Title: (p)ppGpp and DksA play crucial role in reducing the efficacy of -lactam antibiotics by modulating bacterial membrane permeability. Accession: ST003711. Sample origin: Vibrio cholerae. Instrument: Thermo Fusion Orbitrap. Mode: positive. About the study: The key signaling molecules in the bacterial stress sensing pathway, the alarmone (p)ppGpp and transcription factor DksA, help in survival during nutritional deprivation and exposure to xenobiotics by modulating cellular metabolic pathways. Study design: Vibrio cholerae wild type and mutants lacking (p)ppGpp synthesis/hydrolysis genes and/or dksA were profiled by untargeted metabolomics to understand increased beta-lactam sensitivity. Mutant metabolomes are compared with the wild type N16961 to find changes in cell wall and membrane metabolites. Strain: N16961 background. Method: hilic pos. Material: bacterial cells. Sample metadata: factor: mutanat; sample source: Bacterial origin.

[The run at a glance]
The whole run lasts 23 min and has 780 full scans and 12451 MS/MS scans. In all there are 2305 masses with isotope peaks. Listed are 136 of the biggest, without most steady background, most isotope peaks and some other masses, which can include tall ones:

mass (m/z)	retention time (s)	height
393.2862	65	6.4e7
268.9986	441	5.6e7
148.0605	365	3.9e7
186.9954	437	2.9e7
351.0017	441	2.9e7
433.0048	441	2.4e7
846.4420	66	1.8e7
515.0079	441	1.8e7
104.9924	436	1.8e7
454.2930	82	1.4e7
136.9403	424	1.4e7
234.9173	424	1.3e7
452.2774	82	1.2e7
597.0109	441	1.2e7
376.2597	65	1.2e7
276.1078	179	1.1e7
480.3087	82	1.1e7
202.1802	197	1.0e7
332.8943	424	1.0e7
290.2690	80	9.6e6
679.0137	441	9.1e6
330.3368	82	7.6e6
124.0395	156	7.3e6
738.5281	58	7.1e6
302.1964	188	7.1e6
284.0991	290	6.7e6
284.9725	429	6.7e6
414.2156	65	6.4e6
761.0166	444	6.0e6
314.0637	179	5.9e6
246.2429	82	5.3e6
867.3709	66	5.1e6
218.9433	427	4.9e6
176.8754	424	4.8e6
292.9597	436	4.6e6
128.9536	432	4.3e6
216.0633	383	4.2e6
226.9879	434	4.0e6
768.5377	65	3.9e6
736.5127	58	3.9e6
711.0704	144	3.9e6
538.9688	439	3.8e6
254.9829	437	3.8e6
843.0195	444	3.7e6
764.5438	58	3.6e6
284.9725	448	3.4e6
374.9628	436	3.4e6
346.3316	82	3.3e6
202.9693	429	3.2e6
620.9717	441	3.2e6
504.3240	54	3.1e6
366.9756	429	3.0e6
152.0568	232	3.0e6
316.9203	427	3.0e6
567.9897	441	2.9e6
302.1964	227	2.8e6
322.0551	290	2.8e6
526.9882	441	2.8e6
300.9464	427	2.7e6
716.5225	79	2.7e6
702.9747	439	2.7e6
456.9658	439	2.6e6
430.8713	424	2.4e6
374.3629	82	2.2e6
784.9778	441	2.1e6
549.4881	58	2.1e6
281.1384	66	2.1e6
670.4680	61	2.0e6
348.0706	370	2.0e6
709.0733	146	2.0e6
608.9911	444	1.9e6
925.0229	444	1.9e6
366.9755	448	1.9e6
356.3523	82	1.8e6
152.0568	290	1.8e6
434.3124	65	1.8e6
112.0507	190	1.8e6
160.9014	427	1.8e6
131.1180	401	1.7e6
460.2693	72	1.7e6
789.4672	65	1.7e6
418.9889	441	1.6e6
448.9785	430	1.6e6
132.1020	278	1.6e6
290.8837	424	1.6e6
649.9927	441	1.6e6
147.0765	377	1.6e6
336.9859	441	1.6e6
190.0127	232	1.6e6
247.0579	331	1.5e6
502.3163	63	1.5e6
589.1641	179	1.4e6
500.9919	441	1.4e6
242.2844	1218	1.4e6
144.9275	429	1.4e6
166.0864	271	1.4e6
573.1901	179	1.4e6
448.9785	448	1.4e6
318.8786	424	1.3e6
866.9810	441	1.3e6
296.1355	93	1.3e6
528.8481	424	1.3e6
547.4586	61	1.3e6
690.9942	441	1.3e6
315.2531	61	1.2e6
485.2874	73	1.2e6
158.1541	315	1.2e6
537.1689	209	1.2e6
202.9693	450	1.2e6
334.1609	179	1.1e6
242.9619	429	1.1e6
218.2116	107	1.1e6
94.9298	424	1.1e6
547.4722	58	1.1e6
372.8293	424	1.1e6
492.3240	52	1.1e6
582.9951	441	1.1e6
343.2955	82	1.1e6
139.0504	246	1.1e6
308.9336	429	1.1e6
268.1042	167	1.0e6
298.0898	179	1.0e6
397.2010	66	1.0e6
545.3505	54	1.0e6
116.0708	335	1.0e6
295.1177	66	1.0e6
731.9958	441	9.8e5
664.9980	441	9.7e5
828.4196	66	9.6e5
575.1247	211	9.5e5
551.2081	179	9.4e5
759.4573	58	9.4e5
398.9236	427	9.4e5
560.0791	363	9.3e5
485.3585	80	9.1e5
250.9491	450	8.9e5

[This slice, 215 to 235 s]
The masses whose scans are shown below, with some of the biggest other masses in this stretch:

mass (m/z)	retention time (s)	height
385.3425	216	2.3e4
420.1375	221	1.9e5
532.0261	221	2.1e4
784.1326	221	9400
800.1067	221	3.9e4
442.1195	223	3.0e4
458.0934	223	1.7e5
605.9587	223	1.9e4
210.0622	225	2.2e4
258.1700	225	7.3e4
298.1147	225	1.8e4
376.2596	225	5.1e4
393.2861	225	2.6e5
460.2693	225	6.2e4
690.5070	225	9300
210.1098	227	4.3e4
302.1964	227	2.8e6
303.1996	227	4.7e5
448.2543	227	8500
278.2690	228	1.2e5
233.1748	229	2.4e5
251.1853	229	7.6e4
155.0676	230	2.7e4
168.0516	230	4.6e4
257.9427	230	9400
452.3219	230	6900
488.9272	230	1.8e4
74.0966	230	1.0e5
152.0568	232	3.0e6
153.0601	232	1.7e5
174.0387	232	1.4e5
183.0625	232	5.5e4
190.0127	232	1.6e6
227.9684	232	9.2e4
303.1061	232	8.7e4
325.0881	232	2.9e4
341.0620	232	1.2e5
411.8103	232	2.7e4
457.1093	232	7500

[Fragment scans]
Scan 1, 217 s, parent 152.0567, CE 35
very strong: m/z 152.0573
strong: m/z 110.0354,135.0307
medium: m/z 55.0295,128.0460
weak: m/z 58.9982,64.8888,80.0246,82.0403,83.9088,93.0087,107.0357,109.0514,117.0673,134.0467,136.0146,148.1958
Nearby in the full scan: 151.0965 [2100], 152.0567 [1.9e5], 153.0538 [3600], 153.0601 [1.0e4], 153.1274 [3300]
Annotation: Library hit: guanine; C5H5N5O; [M+H]+; Nc1nc2nc[nH]c2c(=O)[nH]1. (Organoheterocyclic compounds / Imidazopyrimidines).
Annotated peaks:
  m/z 109.0514 C4H5N4+ loss of HNCO
  m/z 110.0354 C4H4N3O+ loss of CH2N2
  m/z 134.0467 C5H4N5+ loss of H2O
  m/z 135.0307 C5H3N4O+ loss of NH3
  m/z 152.0573 C5H6N5O+ (precursor)

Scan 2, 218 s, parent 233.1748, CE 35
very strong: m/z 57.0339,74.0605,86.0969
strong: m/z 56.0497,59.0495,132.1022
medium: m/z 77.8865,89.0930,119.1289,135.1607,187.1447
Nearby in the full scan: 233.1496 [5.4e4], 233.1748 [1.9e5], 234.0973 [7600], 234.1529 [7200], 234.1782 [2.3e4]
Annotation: No formula scored well. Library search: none.

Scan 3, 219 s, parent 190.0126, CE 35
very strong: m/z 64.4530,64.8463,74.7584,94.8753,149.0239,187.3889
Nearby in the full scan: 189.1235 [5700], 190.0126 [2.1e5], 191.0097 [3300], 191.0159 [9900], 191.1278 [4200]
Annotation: Comes out with scan 1, and together they fit one molecule, C5H5N5O, as [M+H]+ there and [M+K]+ here. So this ion is probably C5H5KN5O+.

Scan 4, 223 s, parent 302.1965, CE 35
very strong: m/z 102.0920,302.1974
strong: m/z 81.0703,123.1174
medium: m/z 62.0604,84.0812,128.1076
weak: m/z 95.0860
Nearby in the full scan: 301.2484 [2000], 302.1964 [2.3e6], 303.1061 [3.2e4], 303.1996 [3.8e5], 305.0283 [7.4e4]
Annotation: Tentatively CC1(C)CC(OC(=O)CCC(=O)O)CC(C)(C)N1CCO (C15H27NO5, [M+H]+). (p = 0.65).
Annotated peaks:
  m/z 62.0604 C2H8NO+
  m/z 81.0703 C6H9+
  m/z 84.0812 C5H10N+
  m/z 102.0920 C5H12NO+
  m/z 123.1174 C9H15+ loss of C6H13NO5
  m/z 128.1076 C7H14NO+ loss of C8H14O4
  m/z 302.1974 C15H28NO5+ (precursor)
Chance of each structure for C15H27NO5 [M+H]+:
  CC1(C)CC(OC(=O)CCC(=O)O)CC(C)(C)N1CCO: 0.65
  CC1(C)CC(O)CC(C)(C)N1CCOC(=O)CCC(=O)O: 0.05
  CCON1C(C)(C)CC(OC(=O)CCC(=O)O)CC1(C)C: 0.04
  CC(O)N1C(C)(C)CC(OC(=O)CCC(=O)O)CC1(C)C: 0.03
  something else: 0.23

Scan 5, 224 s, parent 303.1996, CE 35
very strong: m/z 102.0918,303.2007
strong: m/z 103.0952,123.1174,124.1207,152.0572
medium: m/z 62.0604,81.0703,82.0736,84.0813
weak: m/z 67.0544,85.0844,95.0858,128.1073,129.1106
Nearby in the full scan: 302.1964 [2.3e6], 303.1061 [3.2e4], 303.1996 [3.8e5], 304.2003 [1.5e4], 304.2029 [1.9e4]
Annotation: Tentatively CC1(C)CC(OC(=O)CCC(=O)O)CC(C)(C)N1CCO (C15H27NO5, [M+H]+). The selected precursor is its M+1 isotope peak. (p = 0.60)

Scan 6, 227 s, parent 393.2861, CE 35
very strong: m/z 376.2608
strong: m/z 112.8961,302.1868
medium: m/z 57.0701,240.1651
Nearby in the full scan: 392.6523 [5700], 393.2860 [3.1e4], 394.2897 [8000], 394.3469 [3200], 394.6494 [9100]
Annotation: [M+NH4]+ of C21H33N3O3; a weak lead is CC(C)(C)C(=O)Nc1cc(NC(=O)C(C)(C)C)cc(NC(=O)C(C)(C)C)c1 or something close to it. (p = 0.51). Likely class: Benzene and substituted derivatives.
Annotated peaks:
  m/z 57.0701 C4H9+
  m/z 376.2608 C21H34N3O3+ loss of NH3
Chance of each structure for C21H33N3O3 [M+NH4]+:
  CC(C)(C)C(=O)Nc1cc(NC(=O)C(C)(C)C)cc(NC(=O)C(C)(C)C)c1: 0.36
  something else: 0.64

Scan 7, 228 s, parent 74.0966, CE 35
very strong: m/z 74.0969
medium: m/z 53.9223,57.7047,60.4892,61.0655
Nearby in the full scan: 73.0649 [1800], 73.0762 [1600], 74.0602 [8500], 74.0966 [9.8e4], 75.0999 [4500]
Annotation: Best ion formula, uncertain: C4H12N+. A better scan would help confirm this.

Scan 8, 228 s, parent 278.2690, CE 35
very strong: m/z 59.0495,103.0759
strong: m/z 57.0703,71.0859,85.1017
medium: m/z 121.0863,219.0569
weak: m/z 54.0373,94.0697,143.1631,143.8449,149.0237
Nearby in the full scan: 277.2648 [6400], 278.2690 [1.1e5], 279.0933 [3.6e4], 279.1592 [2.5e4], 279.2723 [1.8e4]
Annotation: [M+NH4]+ of C15H32O3; a weak lead is 1-[2-(2-methoxyethoxy)ethoxy]decane, CCCCCCCCCCOCCOCCOC or something close to it. (p = 0.52). Likely class: Organooxygen compounds.
Annotated peaks:
  m/z 57.0703 C4H9+
  m/z 59.0495 C3H7O+
  m/z 71.0859 C5H11+
  m/z 85.1017 C6H13+
  m/z 103.0759 C5H11O2+
  m/z 121.0863 C5H13O3+ loss of C10H23N

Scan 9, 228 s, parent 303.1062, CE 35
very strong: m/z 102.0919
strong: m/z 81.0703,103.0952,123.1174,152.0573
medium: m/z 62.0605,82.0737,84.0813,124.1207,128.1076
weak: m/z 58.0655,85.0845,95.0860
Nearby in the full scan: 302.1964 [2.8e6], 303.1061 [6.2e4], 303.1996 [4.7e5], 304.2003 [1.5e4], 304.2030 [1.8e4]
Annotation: Elutes with scan 1, and the two masses fit one molecule, C5H5N5O, as [M+H]+ there and [2M+H]+ here. So this ion is probably C10H11N10O2+.

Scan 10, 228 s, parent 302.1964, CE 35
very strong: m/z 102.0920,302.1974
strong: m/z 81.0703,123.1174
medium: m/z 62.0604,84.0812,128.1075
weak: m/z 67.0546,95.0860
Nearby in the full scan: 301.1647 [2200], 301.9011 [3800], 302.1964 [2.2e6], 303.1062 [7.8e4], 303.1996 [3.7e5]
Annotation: Tentatively CC1(C)CC(OC(=O)CCC(=O)O)CC(C)(C)N1CCO (C15H27NO5, [M+H]+). (p = 0.65).
Annotated peaks:
  m/z 62.0604 C2H8NO+
  m/z 81.0703 C6H9+
  m/z 84.0812 C5H10N+
  m/z 102.0920 C5H12NO+
  m/z 123.1174 C9H15+ loss of C6H13NO5
  m/z 128.1075 C7H14NO+ loss of C8H14O4
  m/z 302.1974 C15H28NO5+ (precursor)
Chance of each structure for C15H27NO5 [M+H]+:
  CC1(C)CC(OC(=O)CCC(=O)O)CC(C)(C)N1CCO: 0.65
  CC1(C)CC(O)CC(C)(C)N1CCOC(=O)CCC(=O)O: 0.05
  CCON1C(C)(C)CC(OC(=O)CCC(=O)O)CC1(C)C: 0.04
  CC(O)N1C(C)(C)CC(OC(=O)CCC(=O)O)CC1(C)C: 0.03
  something else: 0.23

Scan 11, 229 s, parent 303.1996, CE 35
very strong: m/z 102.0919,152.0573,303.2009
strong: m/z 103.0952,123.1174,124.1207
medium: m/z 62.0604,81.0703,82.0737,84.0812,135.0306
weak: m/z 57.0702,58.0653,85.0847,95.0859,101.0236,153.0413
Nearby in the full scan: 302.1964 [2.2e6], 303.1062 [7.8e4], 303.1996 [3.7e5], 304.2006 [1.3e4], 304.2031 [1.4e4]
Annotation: Ion formula C15H28NO5+; adduct and structure open. The selected precursor is its M+1 isotope peak.

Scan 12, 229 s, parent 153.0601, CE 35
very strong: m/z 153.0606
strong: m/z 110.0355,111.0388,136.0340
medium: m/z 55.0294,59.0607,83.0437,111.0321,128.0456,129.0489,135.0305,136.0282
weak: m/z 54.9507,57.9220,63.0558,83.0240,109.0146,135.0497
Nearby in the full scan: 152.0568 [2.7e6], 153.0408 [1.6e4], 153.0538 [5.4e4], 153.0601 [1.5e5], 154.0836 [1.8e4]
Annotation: Ion formula C5H6N5O+; adduct and structure open. The selected precursor is its M+1 isotope peak.

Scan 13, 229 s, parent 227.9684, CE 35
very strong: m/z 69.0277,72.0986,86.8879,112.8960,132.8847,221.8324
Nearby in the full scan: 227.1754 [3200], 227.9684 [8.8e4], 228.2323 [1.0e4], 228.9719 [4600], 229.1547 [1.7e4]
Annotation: Likely inorganic or metal-containing ion. (p = 0.65)

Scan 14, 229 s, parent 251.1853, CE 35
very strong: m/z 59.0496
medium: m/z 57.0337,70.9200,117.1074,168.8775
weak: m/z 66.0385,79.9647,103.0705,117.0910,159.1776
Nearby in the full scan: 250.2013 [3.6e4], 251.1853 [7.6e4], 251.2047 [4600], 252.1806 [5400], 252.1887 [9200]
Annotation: [M+H]+ of C12H26O5; a weak lead is Tetrapropylene glycol, CC(O)COC(C)COC(C)COC(C)CO or something close to it. (p = 0.51). Likely class: Organooxygen compounds.
Annotated peaks:
  m/z 57.0337 C3H5O+
  m/z 59.0496 C3H7O+ loss of C9H20O4
Chance of each structure for C12H26O5 [M+H]+:
  Tetrapropylene glycol, CC(O)COC(C)COC(C)COC(C)CO: 0.37
  CC(O)COCC(C)OC(C)COCC(C)O: 0.07
  1-[2-[2-(2-hydroxypropoxy)propoxy]propoxy]propan-2-ol, CC(O)COCC(C)OCC(C)OCC(C)O: 0.06
  3-[3-[3-(3-hydroxypropoxy)propoxy]propoxy]propan-1-ol, OCCCOCCCOCCCOCCCO: 0.04
  something else: 0.46

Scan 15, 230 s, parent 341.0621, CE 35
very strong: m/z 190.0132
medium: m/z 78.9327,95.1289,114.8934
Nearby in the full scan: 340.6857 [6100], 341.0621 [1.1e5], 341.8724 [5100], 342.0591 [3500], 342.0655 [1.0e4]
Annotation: This mass peaks at the same time as that of scan 1, and together they fit one molecule, C5H5N5O, as [M+H]+ there and [2M+K]+ here. From this scan alone: Likely inorganic or metal-containing ion. A better scan would help confirm this. (p = 0.78)

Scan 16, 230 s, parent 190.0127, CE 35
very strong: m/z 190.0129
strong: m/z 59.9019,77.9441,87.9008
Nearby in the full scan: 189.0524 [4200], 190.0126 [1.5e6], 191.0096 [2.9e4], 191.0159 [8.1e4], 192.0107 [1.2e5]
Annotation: This mass peaks at the same time as that of scan 1, and the two masses fit one molecule, C5H5N5O, as [M+H]+ there and [M+K]+ here. So this ion is probably C5H5KN5O+.

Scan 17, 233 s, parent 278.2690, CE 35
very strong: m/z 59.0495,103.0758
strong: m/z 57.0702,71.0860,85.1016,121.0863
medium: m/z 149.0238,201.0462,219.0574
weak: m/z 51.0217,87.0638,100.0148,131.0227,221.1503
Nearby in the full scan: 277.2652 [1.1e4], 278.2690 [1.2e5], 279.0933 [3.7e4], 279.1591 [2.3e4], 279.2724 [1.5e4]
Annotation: [M+NH4]+ of C15H32O3; a weak lead is 1-[2-(2-methoxyethoxy)ethoxy]decane, CCCCCCCCCCOCCOCCOC or something close to it. (p = 0.52). Likely class: Organooxygen compounds.
Annotated peaks:
  m/z 57.0702 C4H9+
  m/z 59.0495 C3H7O+
  m/z 71.0860 C5H11+
  m/z 85.1016 C6H13+
  m/z 103.0758 C5H11O2+
  m/z 121.0863 C5H13O3+ loss of C10H23N

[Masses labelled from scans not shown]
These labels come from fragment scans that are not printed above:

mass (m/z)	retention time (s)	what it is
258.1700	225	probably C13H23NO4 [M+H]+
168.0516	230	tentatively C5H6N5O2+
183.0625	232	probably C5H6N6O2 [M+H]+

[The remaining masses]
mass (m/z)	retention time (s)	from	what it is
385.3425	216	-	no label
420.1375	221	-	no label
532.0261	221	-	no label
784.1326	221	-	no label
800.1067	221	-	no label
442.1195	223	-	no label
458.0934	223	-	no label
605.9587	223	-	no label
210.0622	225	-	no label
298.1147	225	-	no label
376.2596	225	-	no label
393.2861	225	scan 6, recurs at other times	tentatively CC(C)(C)C(=O)Nc1cc(NC(=O)C(C)(C)C)cc(NC(=O)C(C)(C)C)c1 or an isomer, C21H33N3O3 [M+NH4]+, usually a lab contaminant (perhaps background, or a peak's tail)
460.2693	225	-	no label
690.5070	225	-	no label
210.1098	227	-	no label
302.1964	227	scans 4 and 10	tentatively CC1(C)CC(OC(=O)CCC(=O)O)CC(C)(C)N1CCO, C15H27NO5 [M+H]+, usually a lab contaminant
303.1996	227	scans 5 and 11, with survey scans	probably an isotope peak of 302.1964
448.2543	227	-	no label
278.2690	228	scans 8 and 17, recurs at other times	tentatively 1-[2-(2-methoxyethoxy)ethoxy]decane or an isomer, C15H32O3 [M+NH4]+, usually a lab contaminant (perhaps background, or a peak's tail)
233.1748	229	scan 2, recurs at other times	no label (perhaps background, or a peak's tail)
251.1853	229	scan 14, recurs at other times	tentatively Tetrapropylene glycol or an isomer, C12H26O5 [M+H]+, usually a lab contaminant (perhaps background, or a peak's tail)
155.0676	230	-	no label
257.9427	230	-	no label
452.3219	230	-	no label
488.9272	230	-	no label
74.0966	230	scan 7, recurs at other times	tentatively C4H12N+ (perhaps background, or a peak's tail)
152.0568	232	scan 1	putatively guanine, C5H5N5O [M+H]+
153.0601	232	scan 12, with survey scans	probably an isotope peak of 152.0568
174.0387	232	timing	probably [M+Na]+ of the molecule that gives 152.0568 (putatively guanine)
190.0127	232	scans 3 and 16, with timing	probably [M+K]+ of the molecule that gives 152.0568 (putatively guanine)
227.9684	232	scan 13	probably an inorganic or metal-containing ion
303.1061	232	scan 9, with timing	probably [2M+H]+ of the molecule that gives 152.0568 (putatively guanine)
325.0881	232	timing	probably [2M+Na]+ of the molecule that gives 152.0568 (putatively guanine)
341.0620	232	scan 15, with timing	probably [2M+K]+ of the molecule that gives 152.0568 (putatively guanine)
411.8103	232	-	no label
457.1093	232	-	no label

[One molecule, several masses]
- At 232 s, 6 masses probably come from one molecule, putatively guanine (C5H5N5O): 152.0568 [M+H]+, 174.0387 [M+Na]+, 190.0127 [M+K]+, 303.1061 [2M+H]+, 325.0881 [2M+Na]+ and 341.0620 [2M+K]+.